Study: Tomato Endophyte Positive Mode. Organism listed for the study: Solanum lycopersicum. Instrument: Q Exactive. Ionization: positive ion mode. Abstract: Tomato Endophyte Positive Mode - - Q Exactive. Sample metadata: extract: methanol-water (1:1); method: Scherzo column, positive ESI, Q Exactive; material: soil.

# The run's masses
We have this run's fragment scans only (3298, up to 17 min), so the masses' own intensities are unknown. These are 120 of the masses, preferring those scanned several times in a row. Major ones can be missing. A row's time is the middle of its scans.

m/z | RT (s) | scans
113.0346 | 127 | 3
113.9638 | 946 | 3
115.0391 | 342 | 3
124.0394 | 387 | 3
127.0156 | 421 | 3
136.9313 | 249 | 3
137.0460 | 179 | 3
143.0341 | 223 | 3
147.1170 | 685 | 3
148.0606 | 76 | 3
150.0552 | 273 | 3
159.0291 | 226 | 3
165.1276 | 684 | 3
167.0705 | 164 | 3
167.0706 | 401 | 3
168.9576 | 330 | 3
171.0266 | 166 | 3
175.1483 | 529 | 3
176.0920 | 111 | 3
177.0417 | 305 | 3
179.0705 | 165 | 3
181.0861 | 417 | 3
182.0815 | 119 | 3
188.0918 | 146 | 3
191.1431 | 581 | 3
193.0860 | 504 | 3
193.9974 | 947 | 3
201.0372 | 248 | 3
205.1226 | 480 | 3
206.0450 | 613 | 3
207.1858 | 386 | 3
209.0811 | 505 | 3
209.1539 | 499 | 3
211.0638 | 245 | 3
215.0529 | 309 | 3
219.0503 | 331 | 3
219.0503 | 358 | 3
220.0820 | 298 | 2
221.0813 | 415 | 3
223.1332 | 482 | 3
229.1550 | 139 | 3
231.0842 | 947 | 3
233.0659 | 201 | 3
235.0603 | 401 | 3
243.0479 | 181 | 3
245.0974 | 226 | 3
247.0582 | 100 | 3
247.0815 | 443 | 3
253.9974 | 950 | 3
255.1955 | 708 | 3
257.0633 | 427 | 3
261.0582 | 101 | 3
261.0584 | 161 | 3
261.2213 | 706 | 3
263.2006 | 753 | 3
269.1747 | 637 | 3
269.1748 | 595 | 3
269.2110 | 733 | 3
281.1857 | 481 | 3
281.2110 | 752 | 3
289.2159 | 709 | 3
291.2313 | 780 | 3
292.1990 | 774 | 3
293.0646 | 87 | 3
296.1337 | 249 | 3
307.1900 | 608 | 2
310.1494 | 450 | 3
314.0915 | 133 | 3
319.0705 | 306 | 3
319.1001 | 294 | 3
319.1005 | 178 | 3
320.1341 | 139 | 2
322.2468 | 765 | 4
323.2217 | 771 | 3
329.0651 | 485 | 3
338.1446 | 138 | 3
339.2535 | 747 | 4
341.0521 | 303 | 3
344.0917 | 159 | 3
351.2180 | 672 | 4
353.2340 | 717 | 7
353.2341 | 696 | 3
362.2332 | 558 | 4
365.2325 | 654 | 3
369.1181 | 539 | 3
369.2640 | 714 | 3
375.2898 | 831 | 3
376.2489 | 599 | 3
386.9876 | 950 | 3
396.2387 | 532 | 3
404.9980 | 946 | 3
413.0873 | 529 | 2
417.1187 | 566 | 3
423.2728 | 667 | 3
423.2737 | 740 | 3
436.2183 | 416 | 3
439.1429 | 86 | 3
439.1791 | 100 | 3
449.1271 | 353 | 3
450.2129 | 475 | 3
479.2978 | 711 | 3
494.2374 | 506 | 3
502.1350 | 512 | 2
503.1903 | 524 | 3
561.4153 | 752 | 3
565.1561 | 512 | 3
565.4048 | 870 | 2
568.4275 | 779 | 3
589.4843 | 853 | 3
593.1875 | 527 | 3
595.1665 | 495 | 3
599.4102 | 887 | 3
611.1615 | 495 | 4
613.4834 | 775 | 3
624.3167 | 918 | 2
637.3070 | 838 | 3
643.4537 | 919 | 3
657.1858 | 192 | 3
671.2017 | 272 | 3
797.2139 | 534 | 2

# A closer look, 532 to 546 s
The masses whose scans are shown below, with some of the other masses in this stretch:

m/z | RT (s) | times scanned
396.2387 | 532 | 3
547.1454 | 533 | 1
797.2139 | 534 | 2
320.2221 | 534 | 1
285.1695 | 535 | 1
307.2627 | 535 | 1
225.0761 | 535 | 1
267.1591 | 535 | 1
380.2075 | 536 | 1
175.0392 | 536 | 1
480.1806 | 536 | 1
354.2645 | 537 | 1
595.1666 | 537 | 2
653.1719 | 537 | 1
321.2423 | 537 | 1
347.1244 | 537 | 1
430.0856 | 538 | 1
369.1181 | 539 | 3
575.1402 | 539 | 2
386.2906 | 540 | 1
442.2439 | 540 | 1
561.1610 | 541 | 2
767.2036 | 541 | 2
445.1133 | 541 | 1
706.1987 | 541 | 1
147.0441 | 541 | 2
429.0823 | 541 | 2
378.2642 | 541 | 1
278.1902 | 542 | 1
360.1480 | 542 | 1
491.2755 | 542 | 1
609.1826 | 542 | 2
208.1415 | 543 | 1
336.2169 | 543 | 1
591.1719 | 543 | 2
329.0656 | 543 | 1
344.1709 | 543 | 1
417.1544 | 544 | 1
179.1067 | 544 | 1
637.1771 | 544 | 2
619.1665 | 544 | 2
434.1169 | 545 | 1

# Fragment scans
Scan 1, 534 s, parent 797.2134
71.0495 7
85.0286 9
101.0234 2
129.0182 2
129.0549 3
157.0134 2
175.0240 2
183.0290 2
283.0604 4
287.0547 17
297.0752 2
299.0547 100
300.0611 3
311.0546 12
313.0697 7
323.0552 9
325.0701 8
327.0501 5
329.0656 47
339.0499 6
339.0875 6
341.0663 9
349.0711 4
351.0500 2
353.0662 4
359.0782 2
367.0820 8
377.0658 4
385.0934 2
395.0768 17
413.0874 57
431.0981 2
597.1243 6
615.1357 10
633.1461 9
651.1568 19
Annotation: C35H41O21+; most likely C35H40O21 as [M+H]+. No structure assigned. Estimated probability 0.96. Class: Flavonoids.
Annotated peaks:
71.0495: C4H7O+
85.0286: C4H5O2+
287.0547: C15H11O6+
299.0547: C16H11O6+
311.0546: C17H11O6+
313.0697: C17H13O6+
323.0552: C18H11O6+
325.0701: C18H13O6+
327.0501: C17H11O7+
329.0656: C17H13O7+
339.0499: C18H11O7+
339.0875: C19H15O6+
341.0663: C18H13O7+
353.0662: C19H13O7+
367.0820: C20H15O7+
395.0768: C21H15O8+
413.0874: C21H17O9+
615.1357: C29H27O15+
633.1461: C29H29O16+
651.1568: C29H31O17+

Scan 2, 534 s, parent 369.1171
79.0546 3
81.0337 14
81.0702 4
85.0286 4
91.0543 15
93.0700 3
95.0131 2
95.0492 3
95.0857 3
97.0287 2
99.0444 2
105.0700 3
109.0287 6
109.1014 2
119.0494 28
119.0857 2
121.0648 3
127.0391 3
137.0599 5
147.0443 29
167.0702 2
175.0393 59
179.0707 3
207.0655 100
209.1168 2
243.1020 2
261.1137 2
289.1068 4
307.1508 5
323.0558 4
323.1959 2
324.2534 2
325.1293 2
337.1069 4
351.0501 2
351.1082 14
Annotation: Composition C17H21O9+; not identified further. Estimated probability 1.00. Class: Cinnamic acids and derivatives.
Annotated peaks:
81.0337: C5H5O+
85.0286: C4H5O2+
91.0543: C7H7+
109.0287: C6H5O2+
119.0494: C8H7O+
137.0599: C8H9O2+
147.0443: C9H7O2+
175.0393: C10H7O3+
207.0655: C11H11O4+
289.1068: C16H17O5+
351.1082: C17H19O8+

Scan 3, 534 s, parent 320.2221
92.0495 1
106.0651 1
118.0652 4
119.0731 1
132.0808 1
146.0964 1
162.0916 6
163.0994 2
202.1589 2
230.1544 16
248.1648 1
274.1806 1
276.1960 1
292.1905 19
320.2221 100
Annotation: Composition C19H30NO3+; not identified further. Estimated probability 1.00.
Annotated peaks:
92.0495: C6H6N+
118.0652: C8H8N+
162.0916: C10H12NO+
163.0994: C10H13NO+•
202.1589: C14H20N+
230.1544: C15H20NO+
276.1960: C17H26NO2+
292.1905: C17H26NO3+
320.2221: C19H30NO3+ (precursor)

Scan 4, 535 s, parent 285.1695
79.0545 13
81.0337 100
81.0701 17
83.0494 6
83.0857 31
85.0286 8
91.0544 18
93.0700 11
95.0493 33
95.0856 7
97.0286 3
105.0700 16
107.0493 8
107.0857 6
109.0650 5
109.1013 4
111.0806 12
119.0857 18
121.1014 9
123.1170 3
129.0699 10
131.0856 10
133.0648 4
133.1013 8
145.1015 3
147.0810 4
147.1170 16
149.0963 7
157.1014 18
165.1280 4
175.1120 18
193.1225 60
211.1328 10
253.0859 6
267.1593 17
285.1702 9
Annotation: Composition C15H25O5+; not identified further. Estimated probability 1.00.
Annotated peaks:
79.0545: C6H7+
81.0337: C5H5O+
81.0701: C6H9+
83.0494: C5H7O+
83.0857: C6H11+
85.0286: C4H5O2+
91.0544: C7H7+
93.0700: C7H9+
95.0493: C6H7O+
95.0856: C7H11+
105.0700: C8H9+
107.0493: C7H7O+
107.0857: C8H11+
109.0650: C7H9O+
111.0806: C7H11O+
119.0857: C9H11+
121.1014: C9H13+
129.0699: C10H9+
131.0856: C10H11+
133.1013: C10H13+
147.0810: C10H11O+
147.1170: C11H15+
149.0963: C10H13O+
157.1014: C12H13+
165.1280: C11H17O+
175.1120: C12H15O+
193.1225: C12H17O2+
211.1328: C12H19O3+
267.1593: C15H23O4+
285.1702: C15H25O5+ (precursor)

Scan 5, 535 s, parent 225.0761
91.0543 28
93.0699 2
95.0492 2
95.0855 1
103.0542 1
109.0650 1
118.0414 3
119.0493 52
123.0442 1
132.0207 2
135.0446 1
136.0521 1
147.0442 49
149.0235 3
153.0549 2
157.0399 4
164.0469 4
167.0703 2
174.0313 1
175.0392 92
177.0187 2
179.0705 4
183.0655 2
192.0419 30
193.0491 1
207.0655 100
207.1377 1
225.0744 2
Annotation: C11H12O5, seen as [M+H]+. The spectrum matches Sinapic acid, C(=CC(=O)O)c1cc(OC)c(O)c(OC)c1 (MSI level 2).
Annotated peaks:
91.0543: C7H7+ benzyl/tropylium
95.0492: C6H7O+
103.0542: C8H7+
119.0493: C8H7O+
123.0442: C7H7O2+
135.0446: C8H7O2+
147.0442: C9H7O2+ coumaroyl acylium
149.0235: C8H5O3+
153.0549: C8H9O3+ from *c1cc(OC)c(O)c(OC)c1
175.0392: C10H7O3+
177.0187: C9H5O4+
179.0705: C10H11O3+
183.0655: C9H11O4+
192.0419: C10H8O4+•
207.0655: C11H11O4+
225.0744: C11H13O5+ (precursor)

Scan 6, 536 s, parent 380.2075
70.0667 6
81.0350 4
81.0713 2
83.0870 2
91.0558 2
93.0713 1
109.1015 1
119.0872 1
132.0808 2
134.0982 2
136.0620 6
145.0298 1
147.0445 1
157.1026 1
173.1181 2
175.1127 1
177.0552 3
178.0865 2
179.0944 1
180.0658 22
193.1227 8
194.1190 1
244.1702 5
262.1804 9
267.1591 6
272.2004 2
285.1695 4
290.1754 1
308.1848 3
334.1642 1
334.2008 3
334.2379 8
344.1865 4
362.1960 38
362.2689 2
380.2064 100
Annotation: Composition C20H30NO6+; not identified further. Estimated probability 0.99.
Annotated peaks:
132.0808: C9H10N+
173.1181: C9H17O3+
177.0552: C10H9O3+
178.0865: C10H12NO2+
180.0658: C9H10NO3+
193.1227: C12H17O2+
244.1702: C16H22NO+
262.1804: C16H24NO2+
267.1591: C15H23O4+
272.2004: C18H26NO+
285.1695: C15H25O5+
308.1848: C17H26NO4+
334.2008: C19H28NO4+
344.1865: C20H26NO4+
362.1960: C20H28NO5+
380.2064: C20H30NO6+ (precursor)

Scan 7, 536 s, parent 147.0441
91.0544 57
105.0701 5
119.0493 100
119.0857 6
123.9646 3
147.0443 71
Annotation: Composition C9H7O2+; not identified further. May be an in-source fragment. Estimated probability 1.00.
Annotated peaks:
91.0544: C7H7+
119.0493: C8H7O+
147.0443: C9H7O2+ (precursor)

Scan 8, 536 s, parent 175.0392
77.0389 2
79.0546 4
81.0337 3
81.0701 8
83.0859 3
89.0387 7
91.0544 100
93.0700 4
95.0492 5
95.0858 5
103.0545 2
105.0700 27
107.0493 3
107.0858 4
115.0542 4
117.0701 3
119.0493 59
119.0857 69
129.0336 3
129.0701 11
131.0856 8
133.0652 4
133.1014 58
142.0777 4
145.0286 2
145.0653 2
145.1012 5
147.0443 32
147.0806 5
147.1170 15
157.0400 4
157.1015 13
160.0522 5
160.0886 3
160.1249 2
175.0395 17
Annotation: Composition C10H7O3+; not identified further. May be an in-source fragment.

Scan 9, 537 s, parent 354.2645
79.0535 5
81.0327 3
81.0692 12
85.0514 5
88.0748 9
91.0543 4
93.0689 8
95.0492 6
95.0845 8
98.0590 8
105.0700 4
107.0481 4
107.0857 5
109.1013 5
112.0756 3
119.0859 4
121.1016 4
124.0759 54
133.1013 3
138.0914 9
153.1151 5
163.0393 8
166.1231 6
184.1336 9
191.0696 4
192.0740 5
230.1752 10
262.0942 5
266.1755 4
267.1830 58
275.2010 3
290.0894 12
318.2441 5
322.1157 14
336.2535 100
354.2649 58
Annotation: Composition C20H36NO4+; not identified further. Estimated probability 1.00.
Annotated peaks:
79.0535: C6H7+
81.0692: C6H9+
88.0748: C4H10NO+
95.0492: C6H7O+
105.0700: C8H9+
107.0857: C8H11+
109.1013: C8H13+
121.1016: C9H13+
124.0759: C7H10NO+
138.0914: C8H12NO+
163.0393: C9H7O3+
166.1231: C10H16NO+
184.1336: C10H18NO2+
230.1752: C12H24NO3+
267.1830: C15H25NO3+•
318.2441: C20H32NO2+
336.2535: C20H34NO3+
354.2649: C20H36NO4+ (precursor)

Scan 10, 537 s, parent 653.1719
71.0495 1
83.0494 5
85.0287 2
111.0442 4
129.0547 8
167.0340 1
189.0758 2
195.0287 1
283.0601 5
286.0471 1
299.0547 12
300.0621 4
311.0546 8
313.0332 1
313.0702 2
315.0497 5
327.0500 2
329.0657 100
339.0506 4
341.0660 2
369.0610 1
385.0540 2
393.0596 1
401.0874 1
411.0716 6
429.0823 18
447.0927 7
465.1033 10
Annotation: C29H33O17+; most likely C29H32O17 as [M+H]+. No structure assigned. Estimated probability 0.99.
Annotated peaks:
83.0494: C5H7O+
129.0547: C6H9O3+
283.0601: C16H11O5+
299.0547: C16H11O6+
311.0546: C17H11O6+
315.0497: C16H11O7+
329.0657: C17H13O7+
411.0716: C21H15O9+
429.0823: C21H17O10+
447.0927: C21H19O11+
465.1033: C21H21O12+

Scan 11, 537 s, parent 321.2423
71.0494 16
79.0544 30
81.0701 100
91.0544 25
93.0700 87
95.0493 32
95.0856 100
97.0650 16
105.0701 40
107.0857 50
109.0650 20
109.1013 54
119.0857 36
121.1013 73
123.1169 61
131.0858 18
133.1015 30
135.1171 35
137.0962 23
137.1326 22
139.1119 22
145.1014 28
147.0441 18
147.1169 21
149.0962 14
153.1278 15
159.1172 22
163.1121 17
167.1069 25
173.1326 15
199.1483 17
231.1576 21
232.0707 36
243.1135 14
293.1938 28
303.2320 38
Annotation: Composition C20H33O3+; not identified further. Estimated probability 1.00.
Annotated peaks:
71.0494: C4H7O+
79.0544: C6H7+
81.0701: C6H9+
91.0544: C7H7+
93.0700: C7H9+
95.0493: C6H7O+
95.0856: C7H11+
97.0650: C6H9O+
105.0701: C8H9+
107.0857: C8H11+
109.0650: C7H9O+
109.1013: C8H13+
119.0857: C9H11+
121.1013: C9H13+
123.1169: C9H15+
131.0858: C10H11+
133.1015: C10H13+
135.1171: C10H15+
137.0962: C9H13O+
137.1326: C10H17+
139.1119: C9H15O+
145.1014: C11H13+
147.0441: C9H7O2+
147.1169: C11H15+
149.0962: C10H13O+
153.1278: C10H17O+
159.1172: C12H15+
163.1121: C11H15O+
167.1069: C10H15O2+
173.1326: C13H17+
303.2320: C20H31O2+

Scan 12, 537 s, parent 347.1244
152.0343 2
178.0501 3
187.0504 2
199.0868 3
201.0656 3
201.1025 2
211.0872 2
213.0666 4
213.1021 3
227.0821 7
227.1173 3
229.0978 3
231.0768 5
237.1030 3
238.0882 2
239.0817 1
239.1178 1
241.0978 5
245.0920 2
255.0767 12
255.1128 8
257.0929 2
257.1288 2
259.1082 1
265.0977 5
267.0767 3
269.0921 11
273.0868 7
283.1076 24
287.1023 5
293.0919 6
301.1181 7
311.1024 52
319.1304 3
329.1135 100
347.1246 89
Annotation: C17H19N2O6+; most likely C17H18N2O6 as [M+H]+. No structure assigned. Estimated probability 0.88.
Chance of each structure for C17H18N2O6 [M+H]+:
O=Cc1cc(CCC(=O)O)c(Cc2[nH]c(C=O)cc2CCC(=O)O)[nH]1: 0.20
not listed: 0.80
Annotated peaks:
213.0666: C12H9N2O2+
227.0821: C13H11N2O2+
231.0768: C12H11N2O3+
241.0978: C14H13N2O2+
255.0767: C14H11N2O3+
255.1128: C15H15N2O2+
265.0977: C16H13N2O2+
269.0921: C15H13N2O3+
273.0868: C14H13N2O4+
283.1076: C16H15N2O3+
287.1023: C15H15N2O4+
293.0919: C17H13N2O3+
301.1181: C16H17N2O4+
311.1024: C17H15N2O4+
329.1135: C17H17N2O5+
347.1246: C17H19N2O6+ (precursor)

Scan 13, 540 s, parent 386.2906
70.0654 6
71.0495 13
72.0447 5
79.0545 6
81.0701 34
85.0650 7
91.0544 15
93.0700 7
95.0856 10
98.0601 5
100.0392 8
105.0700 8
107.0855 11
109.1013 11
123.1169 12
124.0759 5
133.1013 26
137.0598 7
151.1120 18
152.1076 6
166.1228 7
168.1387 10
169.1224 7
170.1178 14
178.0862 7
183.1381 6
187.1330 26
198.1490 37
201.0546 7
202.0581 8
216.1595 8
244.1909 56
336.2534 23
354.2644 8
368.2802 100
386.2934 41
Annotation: C21H40NO5+; most likely C21H39NO5 as [M+H]+. No structure assigned. Estimated probability 0.82.
Annotated peaks:
70.0654: C4H8N+
71.0495: C4H7O+
72.0447: C3H6NO+
79.0545: C6H7+
81.0701: C6H9+
85.0650: C5H9O+
91.0544: C7H7+
93.0700: C7H9+
95.0856: C7H11+
98.0601: C5H8NO+
100.0392: C4H6NO2+
105.0700: C8H9+
107.0855: C8H11+
109.1013: C8H13+
123.1169: C9H15+
124.0759: C7H10NO+
133.1013: C10H13+
137.0598: C8H9O2+
151.1120: C10H15O+
152.1076: C9H14NO+
166.1228: C10H16NO+
168.1387: C10H18NO+
169.1224: C10H17O2+
170.1178: C9H16NO2+
178.0862: C10H12NO2+
183.1381: C11H19O2+
187.1330: C10H19O3+
198.1490: C11H20NO2+
216.1595: C11H22NO3+
244.1909: C13H26NO3+
336.2534: C20H34NO3+
354.2644: C20H36NO4+
368.2802: C21H38NO4+
386.2934: C21H40NO5+ (precursor)

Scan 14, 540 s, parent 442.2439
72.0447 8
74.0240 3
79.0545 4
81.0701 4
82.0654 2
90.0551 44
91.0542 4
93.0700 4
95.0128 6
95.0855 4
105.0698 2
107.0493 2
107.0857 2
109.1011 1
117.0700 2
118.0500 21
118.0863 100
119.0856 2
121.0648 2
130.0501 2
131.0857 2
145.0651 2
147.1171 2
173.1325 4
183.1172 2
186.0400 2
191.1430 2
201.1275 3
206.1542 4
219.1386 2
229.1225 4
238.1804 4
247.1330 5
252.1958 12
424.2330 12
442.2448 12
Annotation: Best ion formula, uncertain: C22H36NO8+. Estimated probability 0.88.
Annotated peaks:
72.0447: C3H6NO+
81.0701: C6H9+
90.0551: C3H8NO2+
95.0128: C5H3O2+
118.0500: C4H8NO3+
118.0863: C5H12NO2+
238.1804: C14H24NO2+
247.1330: C15H19O3+
252.1958: C15H26NO2+
424.2330: C22H34NO7+
442.2448: C22H36NO8+ (precursor)

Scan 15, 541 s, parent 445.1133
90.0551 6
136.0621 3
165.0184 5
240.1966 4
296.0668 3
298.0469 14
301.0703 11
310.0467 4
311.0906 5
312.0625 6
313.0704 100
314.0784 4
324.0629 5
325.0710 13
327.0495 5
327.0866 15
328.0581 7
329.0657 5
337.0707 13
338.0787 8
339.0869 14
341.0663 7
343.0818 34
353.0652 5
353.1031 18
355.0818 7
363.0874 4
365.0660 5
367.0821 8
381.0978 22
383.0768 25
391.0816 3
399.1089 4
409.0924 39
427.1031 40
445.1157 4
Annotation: Composition C22H21O10+; not identified further. Estimated probability 1.00. Class: Flavonoids.
Annotated peaks:
165.0184: C8H5O4+
298.0469: C16H10O6+•
301.0703: C16H13O6+
311.0906: C18H15O5+
313.0704: C17H13O6+
325.0710: C18H13O6+
327.0495: C17H11O7+
327.0866: C18H15O6+
329.0657: C17H13O7+
337.0707: C19H13O6+
339.0869: C19H15O6+
341.0663: C18H13O7+
343.0818: C18H15O7+
353.0652: C19H13O7+
353.1031: C20H17O6+
355.0818: C19H15O7+
365.0660: C20H13O7+
367.0821: C20H15O7+
381.0978: C21H17O7+
383.0768: C20H15O8+
399.1089: C21H19O8+
409.0924: C22H17O8+
427.1031: C22H19O9+
445.1157: C22H21O10+ (precursor)

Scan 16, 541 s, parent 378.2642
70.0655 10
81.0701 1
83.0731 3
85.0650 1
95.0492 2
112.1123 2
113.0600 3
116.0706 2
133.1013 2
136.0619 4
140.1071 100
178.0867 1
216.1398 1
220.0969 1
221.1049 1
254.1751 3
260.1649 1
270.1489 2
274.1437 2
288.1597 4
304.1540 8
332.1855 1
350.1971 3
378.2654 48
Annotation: Composition C22H36NO4+; not identified further. Estimated probability 0.99.
Annotated peaks:
70.0655: C4H8N+
140.1071: C8H14NO+
378.2654: C22H36NO4+ (precursor)

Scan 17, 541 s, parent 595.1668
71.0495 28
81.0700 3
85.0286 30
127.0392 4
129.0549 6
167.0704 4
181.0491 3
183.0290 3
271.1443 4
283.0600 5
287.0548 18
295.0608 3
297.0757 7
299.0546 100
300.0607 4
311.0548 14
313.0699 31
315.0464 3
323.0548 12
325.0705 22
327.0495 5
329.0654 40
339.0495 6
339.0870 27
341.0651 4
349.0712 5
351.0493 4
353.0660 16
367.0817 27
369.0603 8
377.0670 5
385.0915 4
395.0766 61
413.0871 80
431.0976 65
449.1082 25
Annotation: Composition C27H31O15+; not identified further. Estimated probability 1.00. Class: Flavonoids.
Annotated peaks:
71.0495: C4H7O+
85.0286: C4H5O2+
127.0392: C6H7O3+
129.0549: C6H9O3+
167.0704: C9H11O3+
283.0600: C16H11O5+
287.0548: C15H11O6+
297.0757: C17H13O5+
299.0546: C16H11O6+
311.0548: C17H11O6+
313.0699: C17H13O6+
323.0548: C18H11O6+
325.0705: C18H13O6+
327.0495: C17H11O7+
329.0654: C17H13O7+
339.0495: C18H11O7+
339.0870: C19H15O6+
353.0660: C19H13O7+
367.0817: C20H15O7+
369.0603: C19H13O8+
385.0915: C20H17O8+
413.0871: C21H17O9+
431.0976: C21H19O10+
449.1082: C21H21O11+

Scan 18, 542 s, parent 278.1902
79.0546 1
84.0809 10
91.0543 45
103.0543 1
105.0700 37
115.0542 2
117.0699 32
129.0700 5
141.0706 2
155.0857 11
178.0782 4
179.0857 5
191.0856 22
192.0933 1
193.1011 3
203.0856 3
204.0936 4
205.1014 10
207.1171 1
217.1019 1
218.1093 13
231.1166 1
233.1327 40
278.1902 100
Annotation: [M+H]+ of Amitriptyline (C20H23N); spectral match. CN(C)CCC=C1c2ccccc2CCc2ccccc21. Class: Benzenoids / Dibenzocycloheptenes.
Annotated peaks:
84.0809: C5H10N+
91.0543: C7H7+ benzyl/tropylium
103.0543: C8H7+
105.0700: C8H9+
115.0542: C9H7+
117.0699: C9H9+
129.0700: C10H9+
141.0706: C11H9+
155.0857: C12H11+
179.0857: C14H11+
191.0856: C15H11+
193.1011: C15H13+
205.1014: C16H13+ from *C=C1c2ccccc2CCc2ccccc21
207.1171: C16H15+ from *C=C1c2ccccc2CCc2ccccc21
218.1093: C17H14+•
233.1327: C18H17+
278.1902: C20H24N+ (precursor)

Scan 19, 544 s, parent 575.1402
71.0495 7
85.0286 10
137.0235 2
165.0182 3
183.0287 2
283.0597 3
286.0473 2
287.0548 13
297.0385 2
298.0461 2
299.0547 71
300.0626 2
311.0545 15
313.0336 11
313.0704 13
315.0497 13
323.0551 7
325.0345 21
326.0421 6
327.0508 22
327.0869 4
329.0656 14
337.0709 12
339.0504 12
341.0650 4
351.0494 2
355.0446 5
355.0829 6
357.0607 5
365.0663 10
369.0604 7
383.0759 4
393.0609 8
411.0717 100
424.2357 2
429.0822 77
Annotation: C27H27O14+; most likely C27H26O14 as [M+H]+. No structure assigned. Estimated probability 0.98. Class: Flavonoids.
Annotated peaks:
71.0495: C4H7O+
85.0286: C4H5O2+
287.0548: C15H11O6+
299.0547: C16H11O6+
311.0545: C17H11O6+
313.0336: C16H9O7+
313.0704: C17H13O6+
315.0497: C16H11O7+
323.0551: C18H11O6+
325.0345: C17H9O7+
327.0508: C17H11O7+
327.0869: C18H15O6+
329.0656: C17H13O7+
337.0709: C19H13O6+
339.0504: C18H11O7+
341.0650: C18H13O7+
355.0446: C18H11O8+
355.0829: C19H15O7+
357.0607: C18H13O8+
365.0663: C20H13O7+
369.0604: C19H13O8+
393.0609: C21H13O8+
411.0717: C21H15O9+
429.0822: C21H17O10+

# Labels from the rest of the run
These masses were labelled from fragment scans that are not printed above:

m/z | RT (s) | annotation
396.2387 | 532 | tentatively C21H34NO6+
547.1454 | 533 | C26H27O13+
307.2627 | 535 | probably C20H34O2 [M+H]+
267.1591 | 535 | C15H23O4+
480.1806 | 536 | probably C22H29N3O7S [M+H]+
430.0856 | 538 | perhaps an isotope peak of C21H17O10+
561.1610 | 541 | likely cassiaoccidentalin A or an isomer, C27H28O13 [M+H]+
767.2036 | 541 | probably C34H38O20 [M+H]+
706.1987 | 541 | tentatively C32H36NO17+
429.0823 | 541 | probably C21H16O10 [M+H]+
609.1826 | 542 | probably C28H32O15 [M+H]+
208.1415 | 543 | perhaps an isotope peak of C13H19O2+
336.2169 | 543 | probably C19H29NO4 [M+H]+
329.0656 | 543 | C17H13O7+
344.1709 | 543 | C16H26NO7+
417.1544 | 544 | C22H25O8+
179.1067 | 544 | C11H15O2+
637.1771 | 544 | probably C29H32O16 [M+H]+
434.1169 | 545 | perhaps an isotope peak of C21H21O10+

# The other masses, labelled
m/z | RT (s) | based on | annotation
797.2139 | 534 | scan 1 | probably C35H40O21 [M+H]+
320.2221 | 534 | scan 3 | C19H30NO3+
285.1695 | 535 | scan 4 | C15H25O5+
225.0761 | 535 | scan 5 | putatively Sinapic acid, C11H12O5 [M+H]+
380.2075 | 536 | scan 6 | C20H30NO6+
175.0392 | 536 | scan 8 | probably C10H7O3+
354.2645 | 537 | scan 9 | C20H36NO4+
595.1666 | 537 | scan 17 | C27H31O15+
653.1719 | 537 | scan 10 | probably C29H32O17 [M+H]+
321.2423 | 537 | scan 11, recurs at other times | C20H33O3+ (perhaps background, or a peak's tail)
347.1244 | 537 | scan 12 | probably C17H18N2O6 [M+H]+
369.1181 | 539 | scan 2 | C17H21O9+
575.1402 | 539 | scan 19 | probably C27H26O14 [M+H]+
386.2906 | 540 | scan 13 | probably C21H39NO5 [M+H]+
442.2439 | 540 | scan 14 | tentatively C22H36NO8+
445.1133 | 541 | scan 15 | C22H21O10+
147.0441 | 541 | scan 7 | C9H7O2+
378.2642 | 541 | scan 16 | C22H36NO4+
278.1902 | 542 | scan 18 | putatively Amitriptyline, C20H23N [M+H]+
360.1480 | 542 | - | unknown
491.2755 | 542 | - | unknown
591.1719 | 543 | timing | probably [M+H-H2O]+ of the molecule that gives 609.1826 (C28H32O15)
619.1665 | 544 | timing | probably [M+H-H2O]+ of the molecule that gives 637.1771 (C29H32O16)

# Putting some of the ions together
- At 542 s, 2 masses probably come from one molecule, C28H32O15: 609.1826 [M+H]+ and 591.1719 [M+H-H2O]+.
- At 544 s, 2 masses probably come from one molecule, C29H32O16: 637.1771 [M+H]+ and 619.1665 [M+H-H2O]+.